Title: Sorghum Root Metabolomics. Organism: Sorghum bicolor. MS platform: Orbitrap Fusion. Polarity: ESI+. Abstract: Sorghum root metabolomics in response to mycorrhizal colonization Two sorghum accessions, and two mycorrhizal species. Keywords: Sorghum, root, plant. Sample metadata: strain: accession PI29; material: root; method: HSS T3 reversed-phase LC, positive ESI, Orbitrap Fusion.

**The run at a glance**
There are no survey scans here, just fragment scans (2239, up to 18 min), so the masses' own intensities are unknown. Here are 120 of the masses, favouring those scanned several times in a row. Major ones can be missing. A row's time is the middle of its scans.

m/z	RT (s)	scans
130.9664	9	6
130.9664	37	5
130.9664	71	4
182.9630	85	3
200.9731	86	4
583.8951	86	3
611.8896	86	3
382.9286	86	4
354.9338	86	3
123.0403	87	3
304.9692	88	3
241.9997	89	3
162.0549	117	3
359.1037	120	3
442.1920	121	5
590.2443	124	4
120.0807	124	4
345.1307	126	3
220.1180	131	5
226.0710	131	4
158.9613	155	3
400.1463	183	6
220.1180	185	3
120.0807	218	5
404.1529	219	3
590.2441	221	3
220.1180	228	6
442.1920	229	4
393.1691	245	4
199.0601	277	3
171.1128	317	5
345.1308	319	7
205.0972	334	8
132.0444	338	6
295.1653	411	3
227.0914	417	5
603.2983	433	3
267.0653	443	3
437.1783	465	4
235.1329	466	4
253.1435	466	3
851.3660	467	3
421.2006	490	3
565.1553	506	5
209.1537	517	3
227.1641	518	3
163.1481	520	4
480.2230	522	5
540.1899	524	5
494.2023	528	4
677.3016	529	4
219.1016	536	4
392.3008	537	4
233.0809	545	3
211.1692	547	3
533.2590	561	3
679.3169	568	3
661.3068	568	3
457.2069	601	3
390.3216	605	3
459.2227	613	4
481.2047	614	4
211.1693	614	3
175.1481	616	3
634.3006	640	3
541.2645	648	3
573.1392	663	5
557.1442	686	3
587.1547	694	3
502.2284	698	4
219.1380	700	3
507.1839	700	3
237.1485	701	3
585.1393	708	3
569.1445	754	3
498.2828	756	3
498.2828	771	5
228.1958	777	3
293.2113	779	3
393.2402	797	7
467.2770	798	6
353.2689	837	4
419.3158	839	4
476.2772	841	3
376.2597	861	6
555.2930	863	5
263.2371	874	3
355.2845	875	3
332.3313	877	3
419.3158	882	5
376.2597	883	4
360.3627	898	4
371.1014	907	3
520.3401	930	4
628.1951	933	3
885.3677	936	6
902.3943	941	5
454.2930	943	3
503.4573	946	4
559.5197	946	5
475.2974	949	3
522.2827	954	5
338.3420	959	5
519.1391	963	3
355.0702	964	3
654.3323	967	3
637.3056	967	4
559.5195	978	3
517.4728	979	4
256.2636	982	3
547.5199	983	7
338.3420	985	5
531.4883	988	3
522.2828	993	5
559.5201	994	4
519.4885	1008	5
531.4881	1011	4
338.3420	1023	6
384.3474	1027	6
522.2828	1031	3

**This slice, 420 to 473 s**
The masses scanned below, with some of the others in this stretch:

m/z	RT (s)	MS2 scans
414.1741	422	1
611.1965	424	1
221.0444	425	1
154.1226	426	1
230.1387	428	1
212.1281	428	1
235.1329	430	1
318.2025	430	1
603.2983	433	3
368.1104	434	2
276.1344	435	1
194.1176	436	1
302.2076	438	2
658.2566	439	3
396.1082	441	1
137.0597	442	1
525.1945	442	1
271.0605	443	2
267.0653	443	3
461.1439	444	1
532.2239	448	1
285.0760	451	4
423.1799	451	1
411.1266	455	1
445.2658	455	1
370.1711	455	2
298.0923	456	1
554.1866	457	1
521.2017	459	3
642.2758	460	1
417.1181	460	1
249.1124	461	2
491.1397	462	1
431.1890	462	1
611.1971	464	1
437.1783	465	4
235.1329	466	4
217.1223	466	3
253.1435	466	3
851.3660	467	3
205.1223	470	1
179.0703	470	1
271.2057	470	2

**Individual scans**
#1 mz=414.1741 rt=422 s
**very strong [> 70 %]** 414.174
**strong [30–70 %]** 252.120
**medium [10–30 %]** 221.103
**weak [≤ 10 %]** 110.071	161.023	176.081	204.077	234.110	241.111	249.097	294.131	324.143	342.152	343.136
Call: Likely formula C17H29NO9 ([M+Na]+, ion C17H29NNaO9+).
Assigned peaks: 414.174 = C17H29NNaO9+ (precursor); 343.136 = C14H24NaO8+ (C3H5NO lost); 324.143 = C16H22NO6+; 294.131 = C13H21NNaO5+ (C4H8O4 lost); 252.120 = C11H19NNaO4+ (C6H10O5 lost); 249.097 = C11H16NNaO4+•; 234.110 = C11H17NNaO3+ (C6H12O6 lost); 221.103 = C12H15NO3+•

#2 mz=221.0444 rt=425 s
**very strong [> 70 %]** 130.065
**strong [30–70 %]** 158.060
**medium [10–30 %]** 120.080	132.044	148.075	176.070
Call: No confident formula. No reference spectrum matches.

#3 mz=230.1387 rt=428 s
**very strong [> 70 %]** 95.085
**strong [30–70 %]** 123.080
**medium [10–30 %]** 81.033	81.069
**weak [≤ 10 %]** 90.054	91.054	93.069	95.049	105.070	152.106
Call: Composition C11H20NO4+; not identified further.
Assigned peaks: 123.080 = C8H11O+ (C3H9NO3 lost); 95.085 = C7H11+ (C4H9NO4 lost); 95.049 = C6H7O+ (C5H13NO3 lost); 93.069 = C7H9+ (C4H11NO4 lost); 90.054 = C3H8NO2+ (C8H12O2 lost); 81.069 = C6H9+ (C5H11NO4 lost); 81.033 = C5H5O+ (C6H15NO3 lost)

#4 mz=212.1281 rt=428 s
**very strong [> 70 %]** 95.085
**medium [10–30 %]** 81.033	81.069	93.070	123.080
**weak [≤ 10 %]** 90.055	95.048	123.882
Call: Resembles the [M+H]+ spectrum of *N=CC(=O)O with * = one 8:1 acyl chain (m/z 198.1125); the precursor differs by +CH2. Likely C11H17NO3, observed as [M+H]+. Suggests one more CH2 (methylated form or homolog). The link is tentative.
Assigned peaks: 123.080 = C8H11O+ (C3H7NO2 lost); 95.085 = C7H11+ (C4H7NO3 lost); 95.048 = C6H7O+ (C5H11NO2 lost); 93.070 = C7H9+ (C4H9NO3 lost); 90.055 = C3H8NO2+ (C8H10O lost); 81.069 = C6H9+ (C5H9NO3 lost); 81.033 = C5H5O+ (C6H13NO2 lost)

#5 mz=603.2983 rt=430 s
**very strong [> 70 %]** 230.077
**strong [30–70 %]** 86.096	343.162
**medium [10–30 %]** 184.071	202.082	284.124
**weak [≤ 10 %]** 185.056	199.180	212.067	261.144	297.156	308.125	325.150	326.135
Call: Likely formula C25H42N6O11 ([M+H]+, ion C25H43N6O11+).
Assigned peaks: 343.162 = C16H25NO7+•; 325.150 = C14H21N4O5+; 284.124 = C12H18N3O5+; 230.077 = C8H12N3O5+; 202.082 = C7H12N3O4+; 199.180 = C11H23N2O+; 184.071 = C7H10N3O3+; 86.096 = C5H12N+

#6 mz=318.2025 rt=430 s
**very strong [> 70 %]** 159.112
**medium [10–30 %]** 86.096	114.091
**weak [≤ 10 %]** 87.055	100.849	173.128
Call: Likely formula C14H27N3O5 ([M+H]+, ion C14H28N3O5+).
Ranked candidates for C14H27N3O5 [M+H]+: Ser-Val-Leu, CC(C)CC(NC(=O)C(NC(=O)C(N)CO)C(C)C)C(=O)O 14%; Ser-Val-Ile, CCC(C)C(NC(=O)C(NC(=O)C(N)CO)C(C)C)C(=O)O 7%; other 79%
Assigned peaks: 173.128 = C8H17N2O2+ (C6H11NO3 lost); 159.112 = C7H15N2O2+ (C7H13NO3 lost); 114.091 = C6H12NO+; 87.055 = C3H7N2O+; 86.096 = C5H12N+

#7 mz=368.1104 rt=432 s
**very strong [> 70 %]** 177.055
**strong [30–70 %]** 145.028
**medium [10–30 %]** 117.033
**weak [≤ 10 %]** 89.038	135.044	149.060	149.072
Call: Formula candidates: C18H19NNaO6+ 0.43; C13H23NO9P+ 0.12. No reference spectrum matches.

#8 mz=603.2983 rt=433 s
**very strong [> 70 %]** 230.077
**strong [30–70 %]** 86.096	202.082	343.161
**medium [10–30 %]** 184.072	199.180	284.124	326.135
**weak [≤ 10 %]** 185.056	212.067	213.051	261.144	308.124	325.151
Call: Likely formula C25H42N6O11 ([M+H]+, ion C25H43N6O11+).
Assigned peaks: 343.161 = C16H25NO7+•; 326.135 = C16H22O7+•; 284.124 = C14H20O6+•; 230.077 = C8H12N3O5+; 212.067 = C8H10N3O4+; 202.082 = C7H12N3O4+; 199.180 = C11H23N2O+; 184.072 = C7H10N3O3+; 86.096 = C5H12N+

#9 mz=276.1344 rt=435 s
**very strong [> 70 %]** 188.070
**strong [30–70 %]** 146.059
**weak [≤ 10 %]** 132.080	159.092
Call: Likely formula C14H17N3O3 ([M+H]+, ion C14H18N3O3+).
Ranked candidates for C14H17N3O3 [M+H]+: Alanyl-tryptophan, CC(N)C(=O)NC(Cc1c[nH]c2ccccc12)C(=O)O 39%; other 61%
Assigned peaks: 188.070 = C11H10NO2+ (C3H8N2O lost); 159.092 = C10H11N2+ (C4H7NO3 lost); 146.059 = C9H8NO+ (C5H10N2O2 lost); 132.080 = C9H10N+ (C5H8N2O3 lost)

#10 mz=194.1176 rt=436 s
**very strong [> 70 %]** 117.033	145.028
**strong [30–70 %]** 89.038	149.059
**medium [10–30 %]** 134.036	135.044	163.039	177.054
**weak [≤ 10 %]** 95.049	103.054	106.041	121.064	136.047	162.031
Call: Composition C11H16NO2+; not identified further.
Assigned peaks: 149.059 = C9H9O2+ (C2H7N lost); 135.044 = C8H7O2+ (C3H9N lost); 134.036 = C8H6O2+•; 117.033 = C8H5O+; 89.038 = C7H5+ (C4H11NO2 lost)

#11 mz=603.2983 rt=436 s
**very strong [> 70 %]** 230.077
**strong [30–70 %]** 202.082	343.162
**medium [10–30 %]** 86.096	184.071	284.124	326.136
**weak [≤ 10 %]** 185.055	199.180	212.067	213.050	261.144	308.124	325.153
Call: Likely formula C25H42N6O11 ([M+H]+, ion C25H43N6O11+).
Assigned peaks: 343.162 = C16H25NO7+•; 230.077 = C8H12N3O5+; 202.082 = C7H12N3O4+; 199.180 = C11H23N2O+; 185.055 = C7H9N2O4+; 184.071 = C7H10N3O3+; 86.096 = C5H12N+

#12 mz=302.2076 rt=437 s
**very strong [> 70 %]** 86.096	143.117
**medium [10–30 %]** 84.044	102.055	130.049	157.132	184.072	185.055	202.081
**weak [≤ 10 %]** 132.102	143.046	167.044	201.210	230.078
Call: Likely formula C14H27N3O4 ([M+H]+, ion C14H28N3O4+).
Assigned peaks: 202.081 = C7H12N3O4+ (C7H16 lost); 157.132 = C8H17N2O+ (C6H11NO3 lost); 143.117 = C7H15N2O+ (C7H13NO3 lost); 132.102 = C6H14NO2+ (C8H14N2O2 lost); 130.049 = C5H8NO3+ (C9H20N2O lost); 102.055 = C4H8NO2+; 86.096 = C5H12N+; 84.044 = C4H6NO+

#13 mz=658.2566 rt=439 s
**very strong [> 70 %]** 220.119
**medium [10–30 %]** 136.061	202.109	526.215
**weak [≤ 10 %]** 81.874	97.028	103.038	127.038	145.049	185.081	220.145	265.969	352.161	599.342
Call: By mass alone: 136.061 C5H6N5+, 127.038 C6H7O3+. Possible markers: 136.061 (protonated adenine). Formula candidates: C27H40N5O14+ 0.14. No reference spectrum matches.

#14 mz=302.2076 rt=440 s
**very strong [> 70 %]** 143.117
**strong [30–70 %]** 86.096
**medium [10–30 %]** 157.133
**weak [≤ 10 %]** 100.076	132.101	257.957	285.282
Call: Likely formula C14H27N3O4 ([M+H]+, ion C14H28N3O4+).
Ranked candidates for C14H27N3O4 [M+H]+: Ala-Val-Leu, CC(C)CC(NC(=O)C(NC(=O)C(C)N)C(C)C)C(=O)O 9%; Ala-Val-Ile, CCC(C)C(NC(=O)C(NC(=O)C(C)N)C(C)C)C(=O)O 6%; other 85%
Assigned peaks: 157.133 = C8H17N2O+ (C6H11NO3 lost); 143.117 = C7H15N2O+ (C7H13NO3 lost); 132.101 = C6H14NO2+ (C8H14N2O2 lost); 100.076 = C5H10NO+; 86.096 = C5H12N+

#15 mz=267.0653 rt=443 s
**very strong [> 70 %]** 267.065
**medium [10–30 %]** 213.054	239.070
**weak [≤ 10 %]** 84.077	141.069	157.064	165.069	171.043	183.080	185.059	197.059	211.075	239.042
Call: Composition C16H11O4+; not identified further.
Assigned peaks: 267.065 = C16H11O4+ (precursor); 239.070 = C15H11O3+ (CO lost); 213.054 = C13H9O3+ (C3H2O lost); 211.075 = C14H11O2+ (C2O2 lost); 197.059 = C13H9O2+ (C3H2O2 lost); 185.059 = C12H9O2+ (C4H2O2 lost); 183.080 = C13H11O+ (C3O3 lost); 165.069 = C13H9+ (C3H2O4 lost)

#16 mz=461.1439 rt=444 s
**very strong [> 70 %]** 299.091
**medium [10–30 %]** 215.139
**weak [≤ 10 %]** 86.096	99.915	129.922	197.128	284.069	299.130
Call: Ion formula probably C23H25O10+. A better scan would help confirm this.
Ranked candidates for C23H24O10 [M+H]+: 6,4'-Dimethoxyisoflavone-7-glucoside, COc1ccc(-c2coc3cc(OC4OC(CO)C(O)C(O)C4O)c(OC)cc3c2=O)cc1 22%; Andrographidine C, COc1cc(OC2OC(CO)C(O)C(O)C2O)c2c(=O)cc(-c3ccccc3)oc2c1OC 3%; 7,4-Di-O-methylapigenin 5-O-glucoside, COc1ccc(-c2cc(=O)c3c(OC4OC(CO)C(O)C(O)C4O)cc(OC)cc3o2)cc1 3%; other 72%
Assigned peaks: 299.091 = C17H15O5+ (C6H10O5 lost)

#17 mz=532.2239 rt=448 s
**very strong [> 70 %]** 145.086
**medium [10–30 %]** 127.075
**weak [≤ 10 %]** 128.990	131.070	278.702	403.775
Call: Likely formula C20H34O15 ([M+NH4]+, ion C20H38NO15+).
Assigned peaks: 145.086 = C7H13O3+; 131.070 = C6H11O3+; 127.075 = C7H11O2+

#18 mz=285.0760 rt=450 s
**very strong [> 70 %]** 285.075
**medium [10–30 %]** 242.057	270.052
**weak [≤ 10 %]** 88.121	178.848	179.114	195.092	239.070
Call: Likely formula C16H12O5 ([M+H]+, ion C16H13O5+).
Assigned peaks: 285.075 = C16H13O5+ (precursor); 270.052 = C15H10O5+•; 242.057 = C14H10O4+•; 239.070 = C15H11O3+ (CH2O2 lost)

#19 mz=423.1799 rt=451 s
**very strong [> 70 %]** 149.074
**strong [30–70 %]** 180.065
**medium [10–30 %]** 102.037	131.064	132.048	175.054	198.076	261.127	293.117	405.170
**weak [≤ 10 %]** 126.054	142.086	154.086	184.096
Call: Likely formula C17H30N2O8S ([M+H]+, ion C17H31N2O8S+).
Ranked candidates for C17H30N2O8S [M+H]+: CC(C)(CO)C(O)C(=O)NCCC(=O)NCCSC(=O)CC(O)CCC(=O)O 11%; CC(O)(CC(=O)O)CC(=O)SCCNC(=O)CCNC(=O)C(O)C(C)(C)CO (in silico) 5%; other 84%
Assigned peaks: 261.127 = C11H21N2O3S+ (C6H10O5 lost); 198.076 = C9H12NO4+; 184.096 = C9H14NO3+; 180.065 = C9H10NO3+; 154.086 = C8H12NO2+; 149.074 = C5H13N2OS+; 142.086 = C7H12NO2+; 132.048 = C5H10NOS+; 131.064 = C5H11N2S+; 126.054 = C6H8NO2+; 102.037 = C4H8NS+

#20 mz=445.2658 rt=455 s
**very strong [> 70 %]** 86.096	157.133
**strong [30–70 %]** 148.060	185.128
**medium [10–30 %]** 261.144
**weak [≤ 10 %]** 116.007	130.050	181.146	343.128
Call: Likely formula C20H36N4O7 ([M+H]+, ion C20H37N4O7+).
Assigned peaks: 261.144 = C11H21N2O5+ (C9H16N2O2 lost); 185.128 = C9H17N2O2+; 157.133 = C8H17N2O+; 148.060 = C5H10NO4+; 86.096 = C5H12N+

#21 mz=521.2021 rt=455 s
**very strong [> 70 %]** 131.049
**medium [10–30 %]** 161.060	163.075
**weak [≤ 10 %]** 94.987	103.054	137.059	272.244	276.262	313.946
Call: Composition C26H33O11+; not identified further.
Assigned peaks: 163.075 = C10H11O2+; 161.060 = C10H9O2+; 137.059 = C8H9O2+; 131.049 = C9H7O+; 103.054 = C8H7+

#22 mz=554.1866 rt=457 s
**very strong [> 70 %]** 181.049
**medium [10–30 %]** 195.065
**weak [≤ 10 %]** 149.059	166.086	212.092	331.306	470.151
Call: Composition C25H32NO13+; not identified further.
Assigned peaks: 195.065 = C10H11O4+; 181.049 = C9H9O4+; 166.086 = C9H12NO2+; 149.059 = C9H9O2+

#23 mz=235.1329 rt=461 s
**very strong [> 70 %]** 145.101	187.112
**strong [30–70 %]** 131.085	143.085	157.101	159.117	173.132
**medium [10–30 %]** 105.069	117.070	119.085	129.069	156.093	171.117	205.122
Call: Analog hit: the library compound | C=C1C(=O)OC2C1CCC(C)C(CCC(=O)O)C2(C)O | [M+H-H2O]+ | delta -30.0106 | -CH2O. That gives C14H19O3+. The scaffold is a hypothesis.
Assigned peaks: 187.112 = C13H15O+ (CH4O2 lost); 173.132 = C13H17+ (CH2O3 lost); 171.117 = C13H15+ (CH2O2 + H2O lost); 159.117 = C12H15+ (C2H4O3 lost); 157.101 = C12H13+ (C2H6O3 lost); 156.093 = C12H12+•; 145.101 = C11H13+ (C3H6O3 lost); 143.085 = C11H11+ (C3H8O3 lost); 131.085 = C10H11+ (C4H8O3 lost); 129.069 = C10H9+ (C4H10O3 lost); 119.085 = C9H11+ (C5H8O3 lost); 117.070 = C9H9+ (C5H10O3 lost); 105.069 = C8H9+ (C6H10O3 lost)

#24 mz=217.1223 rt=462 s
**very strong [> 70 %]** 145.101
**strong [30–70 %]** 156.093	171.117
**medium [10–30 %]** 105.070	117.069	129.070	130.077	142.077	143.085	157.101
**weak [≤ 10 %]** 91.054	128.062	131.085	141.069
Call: Composition C14H17O2+; not identified further.
Assigned peaks: 171.117 = C13H15+ (CH2O2 lost); 157.101 = C12H13+ (C2H4O2 lost); 156.093 = C12H12+•; 145.101 = C11H13+ (C3H4O2 lost); 143.085 = C11H11+ (C3H6O2 lost); 142.077 = C11H10+•; 141.069 = C11H9+ (C3H8O2 lost); 131.085 = C10H11+ (C4H6O2 lost); 130.077 = C10H10+•; 129.070 = C10H9+ (C4H8O2 lost); 117.069 = C9H9+ (C5H8O2 lost); 105.070 = C8H9+ (C6H8O2 lost); 91.054 = C7H7+ (C7H10O2 lost)

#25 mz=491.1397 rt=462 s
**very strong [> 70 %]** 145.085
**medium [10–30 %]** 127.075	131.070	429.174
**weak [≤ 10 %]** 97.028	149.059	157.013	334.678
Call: Level 4: C20H27O14+.
Assigned peaks: 157.013 = C6H5O5+; 149.059 = C9H9O2+; 145.085 = C7H13O3+; 131.070 = C6H11O3+; 127.075 = C7H11O2+; 97.028 = C5H5O2+

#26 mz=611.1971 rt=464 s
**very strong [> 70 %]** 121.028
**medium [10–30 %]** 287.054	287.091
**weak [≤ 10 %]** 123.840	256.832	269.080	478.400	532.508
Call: Composition C28H35O15+; not identified further.
Assigned peaks: 287.091 = C16H15O5+; 287.054 = C15H11O6+; 121.028 = C7H5O2+

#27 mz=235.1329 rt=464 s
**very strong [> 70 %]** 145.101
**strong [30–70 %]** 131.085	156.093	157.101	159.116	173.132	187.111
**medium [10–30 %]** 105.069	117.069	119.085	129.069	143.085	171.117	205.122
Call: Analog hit: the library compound | C=C1C(=O)OC2C1CCC(C)C(CCC(=O)O)C2(C)O | [M+H-H2O]+ | delta -30.0106 | -CH2O. That gives C14H19O3+. The formula is firmer than the structure.
Assigned peaks: 187.111 = C13H15O+ (CH4O2 lost); 173.132 = C13H17+ (CH2O3 lost); 171.117 = C13H15+ (CH2O2 + H2O lost); 159.116 = C12H15+ (C2H4O3 lost); 157.101 = C12H13+ (C2H6O3 lost); 156.093 = C12H12+•; 145.101 = C11H13+ (C3H6O3 lost); 143.085 = C11H11+ (C3H8O3 lost); 131.085 = C10H11+ (C4H8O3 lost); 129.069 = C10H9+ (C4H10O3 lost); 119.085 = C9H11+ (C5H8O3 lost); 117.069 = C9H9+ (C5H10O3 lost); 105.069 = C8H9+ (C6H10O3 lost)

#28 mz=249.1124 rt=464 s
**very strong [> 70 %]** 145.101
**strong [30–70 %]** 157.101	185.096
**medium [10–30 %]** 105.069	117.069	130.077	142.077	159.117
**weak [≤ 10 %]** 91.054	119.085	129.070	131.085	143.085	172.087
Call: Likely formula C14H16O4 ([M+H]+, ion C14H17O4+).
Assigned peaks: 185.096 = C13H13O+ (CH2O2 + H2O lost); 159.117 = C12H15+ (C2H2O4 lost); 157.101 = C12H13+ (C2H4O4 lost); 145.101 = C11H13+ (C3H4O4 lost); 143.085 = C11H11+ (C3H6O4 lost); 142.077 = C11H10+•; 130.077 = C10H10+•; 129.070 = C10H9+ (C4H8O4 lost); 119.085 = C9H11+ (C5H6O4 lost); 117.069 = C9H9+ (C5H8O4 lost); 105.069 = C8H9+ (C6H8O4 lost); 91.054 = C7H7+ (C7H10O4 lost)

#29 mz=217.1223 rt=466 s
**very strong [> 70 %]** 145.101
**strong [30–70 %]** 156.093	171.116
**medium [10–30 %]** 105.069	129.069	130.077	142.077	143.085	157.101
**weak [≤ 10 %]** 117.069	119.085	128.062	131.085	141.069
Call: Composition C14H17O2+; not identified further.
Assigned peaks: 171.116 = C13H15+ (CH2O2 lost); 157.101 = C12H13+ (C2H4O2 lost); 156.093 = C12H12+•; 145.101 = C11H13+ (C3H4O2 lost); 143.085 = C11H11+ (C3H6O2 lost); 142.077 = C11H10+•; 141.069 = C11H9+ (C3H8O2 lost); 131.085 = C10H11+ (C4H6O2 lost); 130.077 = C10H10+•; 129.069 = C10H9+ (C4H8O2 lost); 119.085 = C9H11+ (C5H6O2 lost); 117.069 = C9H9+ (C5H8O2 lost); 105.069 = C8H9+ (C6H8O2 lost)

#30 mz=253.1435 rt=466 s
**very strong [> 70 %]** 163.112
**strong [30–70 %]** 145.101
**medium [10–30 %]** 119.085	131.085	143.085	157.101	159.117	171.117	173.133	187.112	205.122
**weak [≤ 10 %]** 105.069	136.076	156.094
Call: Likely formula C14H20O4 ([M+H]+, ion C14H21O4+).
Assigned peaks: 205.122 = C13H17O2+ (CH4O2 lost); 187.112 = C13H15O+; 173.133 = C13H17+ (CH4O4 lost); 171.117 = C13H15+; 163.112 = C11H15O+ (C3H6O3 lost); 159.117 = C12H15+ (C2H6O4 lost); 157.101 = C12H13+; 145.101 = C11H13+ (C3H8O4 lost); 143.085 = C11H11+; 131.085 = C10H11+ (C4H10O4 lost); 119.085 = C9H11+ (C5H10O4 lost); 105.069 = C8H9+ (C6H12O4 lost)

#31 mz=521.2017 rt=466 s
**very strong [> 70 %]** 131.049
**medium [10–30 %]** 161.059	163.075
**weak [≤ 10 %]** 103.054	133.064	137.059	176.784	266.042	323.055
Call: Composition C26H33O11+; not identified further.
Assigned peaks: 163.075 = C10H11O2+; 161.059 = C10H9O2+; 137.059 = C8H9O2+; 133.064 = C9H9O+; 131.049 = C9H7O+; 103.054 = C8H7+

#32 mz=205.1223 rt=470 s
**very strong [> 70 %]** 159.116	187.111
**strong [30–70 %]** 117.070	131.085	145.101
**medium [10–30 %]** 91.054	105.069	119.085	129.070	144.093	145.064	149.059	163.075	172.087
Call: Composition C13H17O2+; not identified further.
Assigned peaks: 187.111 = C13H15O+ (H2O lost); 172.087 = C12H12O+•; 163.075 = C10H11O2+ (C3H6 lost); 159.116 = C12H15+ (CH2O2 lost); 149.059 = C9H9O2+ (C4H8 lost); 145.101 = C11H13+ (C2H4O2 lost); 145.064 = C10H9O+ (C3H8O lost); 144.093 = C11H12+•; 131.085 = C10H11+ (C3H6O2 lost); 129.070 = C10H9+ (C3H8O2 lost); 119.085 = C9H11+ (C4H6O2 lost); 117.070 = C9H9+ (C4H8O2 lost); 105.069 = C8H9+ (C5H8O2 lost); 91.054 = C7H7+ (C6H10O2 lost)

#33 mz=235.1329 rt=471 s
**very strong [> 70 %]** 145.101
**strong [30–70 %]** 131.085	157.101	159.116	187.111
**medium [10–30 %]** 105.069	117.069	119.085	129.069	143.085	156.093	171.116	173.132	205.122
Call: Elutes with scan 30, and the two masses fit one molecule, C14H20O4, as [M+H]+ there and [M+H-H2O]+ here. The ion is then C14H19O3+.
Assigned peaks: 205.122 = C13H17O2+ (CH2O lost); 187.111 = C13H15O+ (CH4O2 lost); 173.132 = C13H17+ (CH2O3 lost); 171.116 = C13H15+ (CH2O2 + H2O lost); 159.116 = C12H15+ (C2H4O3 lost); 157.101 = C12H13+ (C2H6O3 lost); 156.093 = C12H12+•; 145.101 = C11H13+ (C3H6O3 lost); 143.085 = C11H11+ (C3H8O3 lost); 131.085 = C10H11+ (C4H8O3 lost); 129.069 = C10H9+ (C4H10O3 lost); 119.085 = C9H11+ (C5H8O3 lost); 117.069 = C9H9+ (C5H10O3 lost); 105.069 = C8H9+ (C6H10O3 lost)

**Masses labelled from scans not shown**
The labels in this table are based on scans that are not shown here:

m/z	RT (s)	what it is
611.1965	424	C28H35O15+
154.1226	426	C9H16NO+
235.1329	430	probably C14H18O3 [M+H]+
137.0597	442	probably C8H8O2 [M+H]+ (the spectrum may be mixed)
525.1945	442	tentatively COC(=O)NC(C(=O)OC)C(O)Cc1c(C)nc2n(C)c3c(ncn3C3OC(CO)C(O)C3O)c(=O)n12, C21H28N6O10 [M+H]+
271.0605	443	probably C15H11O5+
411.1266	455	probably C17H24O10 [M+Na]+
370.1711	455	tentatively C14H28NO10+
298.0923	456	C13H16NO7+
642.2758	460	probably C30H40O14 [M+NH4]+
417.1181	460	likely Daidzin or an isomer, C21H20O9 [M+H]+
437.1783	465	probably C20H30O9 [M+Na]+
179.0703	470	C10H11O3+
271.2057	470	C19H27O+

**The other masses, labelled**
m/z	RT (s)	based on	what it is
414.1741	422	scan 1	probably C17H29NO9 [M+Na]+
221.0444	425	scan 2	no label
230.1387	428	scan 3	C11H20NO4+
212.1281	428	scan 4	probably C11H17NO3 [M+H]+
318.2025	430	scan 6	probably C14H27N3O5 [M+H]+
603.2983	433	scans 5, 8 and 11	probably C25H42N6O11 [M+H]+
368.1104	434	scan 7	no label
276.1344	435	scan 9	probably C14H17N3O3 [M+H]+
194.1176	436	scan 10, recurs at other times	C11H16NO2+ (perhaps background, or a peak's tail)
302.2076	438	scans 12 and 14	probably C14H27N3O4 [M+H]+
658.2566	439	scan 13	no label
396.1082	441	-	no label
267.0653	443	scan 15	C16H11O4+
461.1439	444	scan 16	tentatively C23H25O10+
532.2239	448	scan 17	probably C20H34O15 [M+NH4]+
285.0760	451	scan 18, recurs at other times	probably C16H12O5 [M+H]+ (perhaps background, or a peak's tail)
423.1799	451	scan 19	probably C17H30N2O8S [M+H]+
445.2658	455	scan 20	probably C20H36N4O7 [M+H]+
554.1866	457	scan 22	C25H32NO13+
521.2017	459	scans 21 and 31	C26H33O11+
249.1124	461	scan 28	probably C14H16O4 [M+H]+
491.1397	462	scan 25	C20H27O14+
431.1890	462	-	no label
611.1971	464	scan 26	C28H35O15+
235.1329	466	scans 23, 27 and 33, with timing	probably [M+H-H2O]+ of the molecule that gives 253.1435 (C14H20O4)
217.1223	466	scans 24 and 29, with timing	probably [M+H-2H2O]+ of the molecule that gives 253.1435 (C14H20O4)
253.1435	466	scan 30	probably C14H20O4 [M+H]+
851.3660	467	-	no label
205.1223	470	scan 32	C13H17O2+

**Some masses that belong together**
- At 466 s, 3 masses probably come from one molecule, C14H20O4: 253.1435 [M+H]+, 235.1329 [M+H-H2O]+ and 217.1223 [M+H-2H2O]+.